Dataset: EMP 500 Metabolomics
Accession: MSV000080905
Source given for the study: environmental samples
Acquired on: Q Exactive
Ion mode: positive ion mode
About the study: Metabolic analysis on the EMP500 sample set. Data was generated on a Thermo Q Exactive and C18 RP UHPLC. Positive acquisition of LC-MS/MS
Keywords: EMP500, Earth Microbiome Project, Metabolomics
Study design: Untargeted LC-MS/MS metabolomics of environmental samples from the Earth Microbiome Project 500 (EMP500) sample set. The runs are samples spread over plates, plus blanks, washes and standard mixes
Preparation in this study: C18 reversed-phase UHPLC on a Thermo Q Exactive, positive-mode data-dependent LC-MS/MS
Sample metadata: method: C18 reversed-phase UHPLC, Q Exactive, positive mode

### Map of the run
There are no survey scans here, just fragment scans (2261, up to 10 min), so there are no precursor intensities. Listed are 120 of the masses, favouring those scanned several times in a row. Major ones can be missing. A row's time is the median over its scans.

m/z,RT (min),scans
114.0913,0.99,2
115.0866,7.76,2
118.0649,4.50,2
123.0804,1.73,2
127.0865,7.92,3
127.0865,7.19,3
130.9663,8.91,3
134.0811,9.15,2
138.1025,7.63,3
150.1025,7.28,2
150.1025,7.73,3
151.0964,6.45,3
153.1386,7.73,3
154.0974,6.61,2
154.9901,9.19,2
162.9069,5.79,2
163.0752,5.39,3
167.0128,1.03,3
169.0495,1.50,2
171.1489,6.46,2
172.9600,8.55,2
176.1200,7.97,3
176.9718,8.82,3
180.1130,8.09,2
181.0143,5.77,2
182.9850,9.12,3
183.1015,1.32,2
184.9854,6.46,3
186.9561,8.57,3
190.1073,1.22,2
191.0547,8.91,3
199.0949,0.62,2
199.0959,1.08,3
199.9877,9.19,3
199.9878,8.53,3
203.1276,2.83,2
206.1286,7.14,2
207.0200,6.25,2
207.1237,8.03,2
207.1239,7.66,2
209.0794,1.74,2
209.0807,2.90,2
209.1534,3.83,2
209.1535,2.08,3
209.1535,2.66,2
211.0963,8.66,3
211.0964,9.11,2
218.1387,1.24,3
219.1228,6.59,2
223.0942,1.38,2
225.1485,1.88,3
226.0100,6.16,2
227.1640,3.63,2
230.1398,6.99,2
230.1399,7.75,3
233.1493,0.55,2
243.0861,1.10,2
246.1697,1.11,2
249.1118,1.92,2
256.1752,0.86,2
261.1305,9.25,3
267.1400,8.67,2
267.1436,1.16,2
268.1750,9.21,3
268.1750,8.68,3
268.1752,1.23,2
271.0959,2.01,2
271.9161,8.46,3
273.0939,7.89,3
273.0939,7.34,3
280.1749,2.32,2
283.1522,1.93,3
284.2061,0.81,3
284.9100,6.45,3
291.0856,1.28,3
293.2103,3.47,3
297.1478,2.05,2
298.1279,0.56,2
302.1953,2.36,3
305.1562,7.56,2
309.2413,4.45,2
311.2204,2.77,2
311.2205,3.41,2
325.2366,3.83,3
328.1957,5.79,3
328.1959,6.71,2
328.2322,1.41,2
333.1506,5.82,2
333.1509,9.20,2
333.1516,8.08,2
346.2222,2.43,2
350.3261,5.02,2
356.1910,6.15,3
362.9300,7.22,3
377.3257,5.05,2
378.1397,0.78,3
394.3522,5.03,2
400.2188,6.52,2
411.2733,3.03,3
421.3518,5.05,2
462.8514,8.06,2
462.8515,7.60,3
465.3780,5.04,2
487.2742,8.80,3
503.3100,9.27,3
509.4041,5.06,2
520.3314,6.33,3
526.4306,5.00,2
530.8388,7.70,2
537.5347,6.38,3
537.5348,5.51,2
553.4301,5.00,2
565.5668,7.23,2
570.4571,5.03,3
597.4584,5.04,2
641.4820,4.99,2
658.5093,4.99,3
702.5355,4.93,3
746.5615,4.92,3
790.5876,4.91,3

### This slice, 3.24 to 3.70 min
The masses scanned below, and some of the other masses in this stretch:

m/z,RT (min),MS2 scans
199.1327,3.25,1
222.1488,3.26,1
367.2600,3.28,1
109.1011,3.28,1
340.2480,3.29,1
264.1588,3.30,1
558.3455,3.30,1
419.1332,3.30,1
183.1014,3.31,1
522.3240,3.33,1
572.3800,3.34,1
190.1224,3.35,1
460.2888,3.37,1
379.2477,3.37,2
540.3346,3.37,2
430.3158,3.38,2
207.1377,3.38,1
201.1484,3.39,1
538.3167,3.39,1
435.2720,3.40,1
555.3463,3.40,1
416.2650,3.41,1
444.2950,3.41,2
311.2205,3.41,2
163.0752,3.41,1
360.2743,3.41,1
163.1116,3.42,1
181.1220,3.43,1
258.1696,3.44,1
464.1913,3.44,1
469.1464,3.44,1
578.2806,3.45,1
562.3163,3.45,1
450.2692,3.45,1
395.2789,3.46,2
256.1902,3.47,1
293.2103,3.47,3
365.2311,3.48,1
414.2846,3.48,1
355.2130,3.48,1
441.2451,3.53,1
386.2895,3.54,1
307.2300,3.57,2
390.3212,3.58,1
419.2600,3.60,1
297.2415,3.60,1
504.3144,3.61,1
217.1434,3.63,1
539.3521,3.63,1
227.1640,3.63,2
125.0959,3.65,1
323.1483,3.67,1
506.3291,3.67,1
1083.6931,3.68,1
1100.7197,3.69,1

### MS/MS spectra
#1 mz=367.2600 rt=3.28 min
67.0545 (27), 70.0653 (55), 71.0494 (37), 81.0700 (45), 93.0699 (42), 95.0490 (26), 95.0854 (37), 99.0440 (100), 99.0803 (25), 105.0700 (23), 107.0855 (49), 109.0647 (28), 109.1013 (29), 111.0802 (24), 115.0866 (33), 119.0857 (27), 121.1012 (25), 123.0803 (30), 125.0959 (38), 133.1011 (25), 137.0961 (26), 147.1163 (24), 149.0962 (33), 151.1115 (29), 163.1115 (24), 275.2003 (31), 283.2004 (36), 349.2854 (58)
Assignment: Ion formula probably C20H35N2O4+. This ion alone may not settle the call. (p = 0.53)

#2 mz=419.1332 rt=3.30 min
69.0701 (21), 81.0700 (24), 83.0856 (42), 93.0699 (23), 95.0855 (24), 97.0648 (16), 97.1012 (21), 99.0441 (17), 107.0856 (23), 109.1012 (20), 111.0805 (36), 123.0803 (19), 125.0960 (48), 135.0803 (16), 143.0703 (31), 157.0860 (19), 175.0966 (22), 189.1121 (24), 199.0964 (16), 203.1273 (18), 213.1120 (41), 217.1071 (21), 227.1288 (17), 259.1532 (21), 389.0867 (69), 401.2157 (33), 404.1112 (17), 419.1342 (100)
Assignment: Assigned product ions: 389.0867 C19H17O9+, 213.1120 C11H17O4+, 125.0960 C8H13O+, 83.0856 C6H11+. Ion formula probably C21H23O9+. (p = 0.80)

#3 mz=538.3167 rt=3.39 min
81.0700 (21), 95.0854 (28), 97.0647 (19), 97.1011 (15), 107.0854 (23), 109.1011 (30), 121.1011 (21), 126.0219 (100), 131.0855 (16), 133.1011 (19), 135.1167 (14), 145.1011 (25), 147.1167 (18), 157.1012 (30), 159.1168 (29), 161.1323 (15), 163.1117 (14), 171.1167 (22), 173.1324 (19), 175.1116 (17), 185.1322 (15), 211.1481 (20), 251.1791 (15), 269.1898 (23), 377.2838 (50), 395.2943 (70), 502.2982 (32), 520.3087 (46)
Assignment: Fragment formulas: 395.2943 C27H39O2+, 126.0219 C2H8NO3S+. Level 3: related to the [M+H]+ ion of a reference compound, CC(CCC(=O)NCCS(=O)(=O)O)C1CCC2C3C=CC4CC(=O)CCC4(C)C3CC(O)C12C, with +C3H6 (+42.0470 Da). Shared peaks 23, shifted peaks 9. That gives C29H47NO6S ([M+H]+). The scaffold is a hypothesis.

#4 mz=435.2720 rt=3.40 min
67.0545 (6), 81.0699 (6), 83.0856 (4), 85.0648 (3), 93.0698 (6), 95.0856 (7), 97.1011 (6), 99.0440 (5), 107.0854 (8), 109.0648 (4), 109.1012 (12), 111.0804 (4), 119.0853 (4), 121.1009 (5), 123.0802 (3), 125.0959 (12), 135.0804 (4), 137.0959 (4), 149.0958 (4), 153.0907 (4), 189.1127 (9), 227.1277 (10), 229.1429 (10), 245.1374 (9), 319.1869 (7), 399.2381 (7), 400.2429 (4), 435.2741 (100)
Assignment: Ion formula probably C25H39O6+. A better scan would help confirm this. (p = 0.87)

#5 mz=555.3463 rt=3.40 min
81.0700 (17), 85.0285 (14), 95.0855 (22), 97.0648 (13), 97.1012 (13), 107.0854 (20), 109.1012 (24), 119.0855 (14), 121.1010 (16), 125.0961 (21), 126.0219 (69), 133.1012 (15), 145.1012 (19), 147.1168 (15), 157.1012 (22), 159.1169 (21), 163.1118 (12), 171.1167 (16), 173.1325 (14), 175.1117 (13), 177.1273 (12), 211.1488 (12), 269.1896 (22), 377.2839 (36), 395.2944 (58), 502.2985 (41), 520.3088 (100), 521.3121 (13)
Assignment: Ion formula probably C29H51N2O6S+. This ion alone may not settle the call. (p = 0.84)

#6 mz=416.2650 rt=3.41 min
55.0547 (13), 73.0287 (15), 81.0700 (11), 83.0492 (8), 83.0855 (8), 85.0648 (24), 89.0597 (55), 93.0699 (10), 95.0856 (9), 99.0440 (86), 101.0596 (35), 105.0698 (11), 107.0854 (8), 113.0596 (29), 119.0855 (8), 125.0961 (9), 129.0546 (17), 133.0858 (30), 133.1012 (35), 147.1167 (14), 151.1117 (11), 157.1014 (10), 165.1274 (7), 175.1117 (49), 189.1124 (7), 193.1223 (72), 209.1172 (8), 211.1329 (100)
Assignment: Assigned ions: 211.1329 C12H19O3+, 193.1223 C12H17O2+, 99.0440 C5H7O2+. C21H38NO7+; most likely C21H34O7 as [M+NH4]+. No structure assigned. (p = 0.95)

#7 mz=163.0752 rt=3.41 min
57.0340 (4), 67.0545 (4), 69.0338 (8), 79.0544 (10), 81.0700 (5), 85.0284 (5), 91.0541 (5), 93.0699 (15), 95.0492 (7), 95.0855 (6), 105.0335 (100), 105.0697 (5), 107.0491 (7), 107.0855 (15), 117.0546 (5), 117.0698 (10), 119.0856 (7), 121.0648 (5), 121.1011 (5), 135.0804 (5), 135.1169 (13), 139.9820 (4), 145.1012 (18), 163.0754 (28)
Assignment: Peaks explained: 107.0855 C8H11+, 105.0335 C7H5O+, 93.0699 C7H9+, 79.0544 C6H7+. Composition C10H11O2+; not identified further. (p = 1.00).
Possible structures for C10H10O2 [M+H]+ (probability):
  Allyl benzoate, C=CCOC(=O)c1ccccc1: 0.15
  Benzoylacetone, CC(=O)CC(=O)c1ccccc1: 0.10
  cyclopropyl benzoate, O=C(OC1CC1)c1ccccc1: 0.06
  none of these: 0.69

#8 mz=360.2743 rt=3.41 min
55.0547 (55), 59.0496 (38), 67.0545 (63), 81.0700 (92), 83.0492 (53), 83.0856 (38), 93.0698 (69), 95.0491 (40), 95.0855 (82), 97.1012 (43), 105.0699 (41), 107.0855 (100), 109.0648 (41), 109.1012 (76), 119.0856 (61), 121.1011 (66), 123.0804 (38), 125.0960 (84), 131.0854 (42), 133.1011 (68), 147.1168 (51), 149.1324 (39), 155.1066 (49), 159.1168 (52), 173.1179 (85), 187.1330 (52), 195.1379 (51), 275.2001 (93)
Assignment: Assigned ions: 275.2001 C18H27O2+, 107.0855 C8H11+. C19H38NO5+; most likely C19H34O5 as [M+NH4]+. No structure assigned. (p = 0.95)

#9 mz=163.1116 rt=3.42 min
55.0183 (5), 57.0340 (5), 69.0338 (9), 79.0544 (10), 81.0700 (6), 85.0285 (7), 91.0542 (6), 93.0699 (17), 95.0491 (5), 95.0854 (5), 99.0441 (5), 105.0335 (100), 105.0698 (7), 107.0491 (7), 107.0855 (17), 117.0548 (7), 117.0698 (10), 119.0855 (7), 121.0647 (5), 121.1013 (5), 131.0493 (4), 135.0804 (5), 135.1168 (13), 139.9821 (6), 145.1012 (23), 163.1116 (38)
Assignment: Fragment formulas: 145.1012 C11H13+, 105.0335 C7H5O+, 93.0699 C7H9+. Composition C11H15O+; not identified further. (p = 1.00)

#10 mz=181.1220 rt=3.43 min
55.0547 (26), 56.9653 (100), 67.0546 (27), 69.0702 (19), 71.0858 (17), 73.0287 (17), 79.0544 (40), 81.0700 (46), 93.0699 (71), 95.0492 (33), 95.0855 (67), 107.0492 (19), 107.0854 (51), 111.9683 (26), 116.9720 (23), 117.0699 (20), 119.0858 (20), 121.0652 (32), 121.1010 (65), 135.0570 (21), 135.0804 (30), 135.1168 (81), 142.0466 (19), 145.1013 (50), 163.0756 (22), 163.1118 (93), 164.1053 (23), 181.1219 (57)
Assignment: Assigned ions: 163.1118 C11H15O+, 135.1168 C10H15+. Composition C11H17O2+; not identified further. (p = 1.00)

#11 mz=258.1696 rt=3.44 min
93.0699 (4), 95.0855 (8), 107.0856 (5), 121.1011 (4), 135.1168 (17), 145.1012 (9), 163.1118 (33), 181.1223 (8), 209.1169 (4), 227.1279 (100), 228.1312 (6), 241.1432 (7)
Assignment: Peaks explained: 227.1279 C12H19O4+, 163.1118 C11H15O+, 145.1012 C11H13+, 135.1168 C10H15+. Composition C13H24NO4+; not identified further. (p = 1.00)

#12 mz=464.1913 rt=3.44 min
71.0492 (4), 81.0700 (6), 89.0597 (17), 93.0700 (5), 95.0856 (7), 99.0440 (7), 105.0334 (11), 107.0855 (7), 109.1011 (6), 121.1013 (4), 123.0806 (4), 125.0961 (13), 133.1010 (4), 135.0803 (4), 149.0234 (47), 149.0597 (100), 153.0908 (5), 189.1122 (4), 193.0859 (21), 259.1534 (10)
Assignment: Peaks explained: 149.0597 C9H9O2+, 149.0234 C8H5O3+. C23H30NO9+; most likely C23H26O9 as [M+NH4]+. No structure assigned. (p = 0.76)

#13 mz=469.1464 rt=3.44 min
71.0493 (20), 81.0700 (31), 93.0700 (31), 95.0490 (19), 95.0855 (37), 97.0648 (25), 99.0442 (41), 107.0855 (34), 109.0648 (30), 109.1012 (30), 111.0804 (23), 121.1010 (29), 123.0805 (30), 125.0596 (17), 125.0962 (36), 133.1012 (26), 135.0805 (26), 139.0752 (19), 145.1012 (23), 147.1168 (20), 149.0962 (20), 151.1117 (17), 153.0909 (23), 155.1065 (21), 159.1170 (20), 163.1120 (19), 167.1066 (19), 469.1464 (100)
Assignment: Appears at about the same time as scan 12, and the two masses fit one molecule, C23H26O9, as [M+NH4]+ there and [M+Na]+ here. So this ion is probably C23H26NaO9+.

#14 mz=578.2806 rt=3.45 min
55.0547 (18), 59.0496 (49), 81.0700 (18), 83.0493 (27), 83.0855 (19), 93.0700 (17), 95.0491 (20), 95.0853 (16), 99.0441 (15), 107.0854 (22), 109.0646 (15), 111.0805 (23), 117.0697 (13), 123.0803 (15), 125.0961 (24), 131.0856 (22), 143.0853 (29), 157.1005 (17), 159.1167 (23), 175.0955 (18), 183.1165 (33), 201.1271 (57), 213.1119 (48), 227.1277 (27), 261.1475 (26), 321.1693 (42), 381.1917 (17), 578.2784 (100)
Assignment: Assigned product ions: 321.1693 C18H25O5+, 213.1119 C11H17O4+, 201.1271 C14H17O+, 183.1165 C14H15+, 143.0853 C11H11+, 59.0496 C3H7O+. Ion formula probably C26H44NO13+. (p = 0.65)

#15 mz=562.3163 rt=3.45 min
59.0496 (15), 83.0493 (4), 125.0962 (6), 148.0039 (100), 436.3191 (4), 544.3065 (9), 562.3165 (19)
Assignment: Assigned product ions: 544.3065 C29H47NNaO5S+, 125.0962 C8H13O+, 59.0496 C3H7O+. C29H49NNaO6S+; most likely C29H49NO6S as [M+Na]+. No structure assigned. (p = 0.98). Class: Steroids and steroid derivatives.
Possible structures for C29H49NO6S [M+Na]+ (probability):
  CCC1C(=O)C2C3CCC(C(C)CC(C)C(=O)NCCS(=O)(=O)O)C3(C)CCC2C2(C)CCC(O)CC12: 0.06
  CC(CCCC(C)C1CCC2C3C(O)CC4CC(=O)CCC4(C)C3CCC12C)C(=O)NCCS(=O)(=O)O (in silico): 0.04
  none of these: 0.90

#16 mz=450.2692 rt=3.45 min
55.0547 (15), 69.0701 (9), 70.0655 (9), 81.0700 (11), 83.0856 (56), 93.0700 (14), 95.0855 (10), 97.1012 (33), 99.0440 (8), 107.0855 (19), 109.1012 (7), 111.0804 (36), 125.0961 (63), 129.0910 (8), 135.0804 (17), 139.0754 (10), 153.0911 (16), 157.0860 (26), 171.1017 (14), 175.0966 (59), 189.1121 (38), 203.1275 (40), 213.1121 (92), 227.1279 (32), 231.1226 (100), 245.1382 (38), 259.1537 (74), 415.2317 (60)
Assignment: Fragments: 259.1537 C13H23O5+, 231.1226 C11H19O5+, 213.1121 C11H17O4+, 125.0961 C8H13O+. C21H40NO9+; most likely C21H36O9 as [M+NH4]+. No structure assigned. (p = 0.99)

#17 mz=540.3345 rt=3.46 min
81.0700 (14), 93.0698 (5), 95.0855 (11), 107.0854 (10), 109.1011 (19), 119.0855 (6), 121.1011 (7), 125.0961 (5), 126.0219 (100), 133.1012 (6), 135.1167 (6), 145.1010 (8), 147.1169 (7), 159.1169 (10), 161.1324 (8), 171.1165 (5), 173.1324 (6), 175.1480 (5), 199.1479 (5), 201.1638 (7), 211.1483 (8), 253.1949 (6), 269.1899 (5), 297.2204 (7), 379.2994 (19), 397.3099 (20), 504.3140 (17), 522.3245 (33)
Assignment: Elutes with scan 15, and the two masses fit one molecule, C29H49NO6S, as [M+Na]+ there and [M+H]+ here. The ion is then C29H50NO6S+.

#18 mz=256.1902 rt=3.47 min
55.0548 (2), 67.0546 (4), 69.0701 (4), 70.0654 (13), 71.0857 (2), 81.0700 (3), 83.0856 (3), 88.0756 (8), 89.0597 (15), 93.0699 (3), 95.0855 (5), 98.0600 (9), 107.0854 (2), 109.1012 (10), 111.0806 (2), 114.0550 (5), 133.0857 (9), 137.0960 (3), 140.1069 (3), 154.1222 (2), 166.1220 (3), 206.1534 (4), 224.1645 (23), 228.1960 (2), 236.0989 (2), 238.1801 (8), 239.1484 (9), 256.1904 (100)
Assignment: Fragments: 224.1645 C13H22NO2+, 70.0654 C4H8N+. Composition C14H26NO3+; not identified further. (p = 0.99)

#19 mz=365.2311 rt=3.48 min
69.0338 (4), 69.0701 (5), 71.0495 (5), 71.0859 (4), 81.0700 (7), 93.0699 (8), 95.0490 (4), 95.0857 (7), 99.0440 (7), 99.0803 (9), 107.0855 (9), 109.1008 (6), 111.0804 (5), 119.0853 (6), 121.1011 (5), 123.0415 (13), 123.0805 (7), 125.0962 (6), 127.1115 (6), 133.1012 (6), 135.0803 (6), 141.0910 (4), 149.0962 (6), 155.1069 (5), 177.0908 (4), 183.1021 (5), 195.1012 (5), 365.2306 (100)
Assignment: Elutes with scan 8, and the two masses fit one molecule, C19H34O5, as [M+NH4]+ there and [M+Na]+ here. From this scan alone: Fragments: 107.0855 C8H11+, 99.0803 C6H11O+. Ion formula probably C21H33O5+. (p = 0.81)

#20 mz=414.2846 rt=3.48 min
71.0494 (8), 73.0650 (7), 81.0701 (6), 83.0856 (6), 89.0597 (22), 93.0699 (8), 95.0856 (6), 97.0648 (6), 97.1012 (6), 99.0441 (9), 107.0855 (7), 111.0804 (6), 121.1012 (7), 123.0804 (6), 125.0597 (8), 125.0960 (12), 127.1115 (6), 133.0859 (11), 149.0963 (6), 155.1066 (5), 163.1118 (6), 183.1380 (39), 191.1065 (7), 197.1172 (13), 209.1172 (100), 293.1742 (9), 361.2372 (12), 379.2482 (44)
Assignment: Peaks explained: 379.2482 C22H35O5+, 209.1172 C12H17O3+, 197.1172 C11H17O3+, 183.1380 C11H19O2+. C22H40NO6+; most likely C22H36O6 as [M+NH4]+. No structure assigned. (p = 0.98)

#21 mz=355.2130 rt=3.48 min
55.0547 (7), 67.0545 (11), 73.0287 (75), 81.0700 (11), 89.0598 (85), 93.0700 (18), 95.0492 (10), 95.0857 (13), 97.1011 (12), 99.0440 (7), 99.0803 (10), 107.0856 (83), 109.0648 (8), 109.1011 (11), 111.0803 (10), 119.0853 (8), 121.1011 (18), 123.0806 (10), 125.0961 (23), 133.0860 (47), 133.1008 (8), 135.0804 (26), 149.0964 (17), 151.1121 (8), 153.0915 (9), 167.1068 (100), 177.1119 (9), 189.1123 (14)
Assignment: Fragment formulas: 167.1068 C10H15O2+, 135.0804 C9H11O+, 133.0860 C6H13O3+, 107.0856 C8H11+, 89.0598 C4H9O2+, 73.0287 C3H5O2+. Ion formula probably C19H31O6+. (p = 0.64)

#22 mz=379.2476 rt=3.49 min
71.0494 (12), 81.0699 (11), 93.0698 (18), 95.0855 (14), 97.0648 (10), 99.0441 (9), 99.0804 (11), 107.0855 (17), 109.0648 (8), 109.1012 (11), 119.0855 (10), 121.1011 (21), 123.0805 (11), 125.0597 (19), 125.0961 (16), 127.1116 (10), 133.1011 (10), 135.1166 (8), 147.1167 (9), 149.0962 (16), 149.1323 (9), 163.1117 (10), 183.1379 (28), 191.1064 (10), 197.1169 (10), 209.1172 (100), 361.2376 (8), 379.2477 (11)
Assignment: Peaks explained: 209.1172 C12H17O3+, 183.1379 C11H19O2+. Composition C22H35O5+; not identified further. (p = 1.00)

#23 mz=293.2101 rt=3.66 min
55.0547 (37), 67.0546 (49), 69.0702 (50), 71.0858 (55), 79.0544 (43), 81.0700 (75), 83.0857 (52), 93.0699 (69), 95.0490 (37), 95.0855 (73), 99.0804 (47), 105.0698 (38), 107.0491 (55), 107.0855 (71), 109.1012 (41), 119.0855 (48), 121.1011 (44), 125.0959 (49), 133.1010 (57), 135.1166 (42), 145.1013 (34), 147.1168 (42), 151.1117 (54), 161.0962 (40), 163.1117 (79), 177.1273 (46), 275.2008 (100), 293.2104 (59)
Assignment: Composition C18H29O3+; not identified further. (p = 0.99)

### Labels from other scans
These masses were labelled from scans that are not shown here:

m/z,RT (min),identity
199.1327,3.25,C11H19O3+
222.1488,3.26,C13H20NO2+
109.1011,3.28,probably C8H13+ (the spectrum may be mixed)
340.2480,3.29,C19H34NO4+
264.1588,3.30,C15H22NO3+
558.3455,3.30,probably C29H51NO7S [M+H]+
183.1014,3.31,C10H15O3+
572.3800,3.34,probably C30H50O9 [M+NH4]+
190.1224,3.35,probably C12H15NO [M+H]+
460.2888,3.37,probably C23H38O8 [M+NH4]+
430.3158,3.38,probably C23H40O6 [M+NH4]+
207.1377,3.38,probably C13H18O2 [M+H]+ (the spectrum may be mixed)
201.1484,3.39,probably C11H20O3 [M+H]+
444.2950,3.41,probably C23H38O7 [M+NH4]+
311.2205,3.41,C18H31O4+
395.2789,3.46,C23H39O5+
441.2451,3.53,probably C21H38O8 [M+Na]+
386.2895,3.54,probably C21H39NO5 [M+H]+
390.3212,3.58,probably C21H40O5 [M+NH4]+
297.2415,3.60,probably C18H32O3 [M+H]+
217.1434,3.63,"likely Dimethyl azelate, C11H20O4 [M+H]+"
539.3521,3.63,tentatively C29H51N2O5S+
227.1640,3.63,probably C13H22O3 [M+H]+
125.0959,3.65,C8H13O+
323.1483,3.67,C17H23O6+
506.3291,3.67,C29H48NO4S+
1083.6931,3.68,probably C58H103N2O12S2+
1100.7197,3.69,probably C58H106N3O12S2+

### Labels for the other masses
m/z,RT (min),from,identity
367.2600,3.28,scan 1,tentatively C20H35N2O4+
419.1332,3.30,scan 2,tentatively C21H23O9+
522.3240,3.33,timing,probably [M+H-2H2O]+ of the molecule that gives 558.3455 (C29H51NO7S)
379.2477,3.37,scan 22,C22H35O5+
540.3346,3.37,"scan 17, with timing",probably [M+H]+ of the molecule that gives 562.3163 (C29H49NO6S)
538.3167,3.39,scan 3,probably C29H47NO6S [M+H]+
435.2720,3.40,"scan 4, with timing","tentatively C25H39O6+, though it may just be [M+Na]+ of the molecule that gives 430.3158 (C23H40O6)"
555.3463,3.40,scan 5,tentatively C29H51N2O6S+
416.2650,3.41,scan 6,probably C21H34O7 [M+NH4]+
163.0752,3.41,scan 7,C10H11O2+
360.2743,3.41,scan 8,probably C19H34O5 [M+NH4]+
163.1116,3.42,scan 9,C11H15O+
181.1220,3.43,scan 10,C11H17O2+
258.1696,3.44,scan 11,C13H24NO4+
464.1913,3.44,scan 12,probably C23H26O9 [M+NH4]+
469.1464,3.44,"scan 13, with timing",probably [M+Na]+ of the molecule that gives 464.1913 (C23H26O9)
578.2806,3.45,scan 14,tentatively C26H44NO13+
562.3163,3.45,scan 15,probably C29H49NO6S [M+Na]+
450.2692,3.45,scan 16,probably C21H36O9 [M+NH4]+
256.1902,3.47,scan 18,C14H26NO3+
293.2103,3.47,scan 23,C18H29O3+
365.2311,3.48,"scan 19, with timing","tentatively C21H33O5+, though it may just be [M+Na]+ of the molecule that gives 360.2743 (C19H34O5)"
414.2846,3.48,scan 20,probably C22H36O6 [M+NH4]+
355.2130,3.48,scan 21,tentatively C19H31O6+
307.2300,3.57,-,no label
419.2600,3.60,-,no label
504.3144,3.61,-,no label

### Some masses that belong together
- At 3.30 min, 2 masses probably come from one molecule, C29H51NO7S: 558.3455 [M+H]+ and 522.3240 [M+H-2H2O]+.
- At 3.44 min, 2 masses probably come from one molecule, C23H26O9: 464.1913 [M+NH4]+ and 469.1464 [M+Na]+.
- At 3.45 min, 2 masses probably come from one molecule, C29H49NO6S: 562.3163 [M+Na]+ and 540.3346 [M+H]+.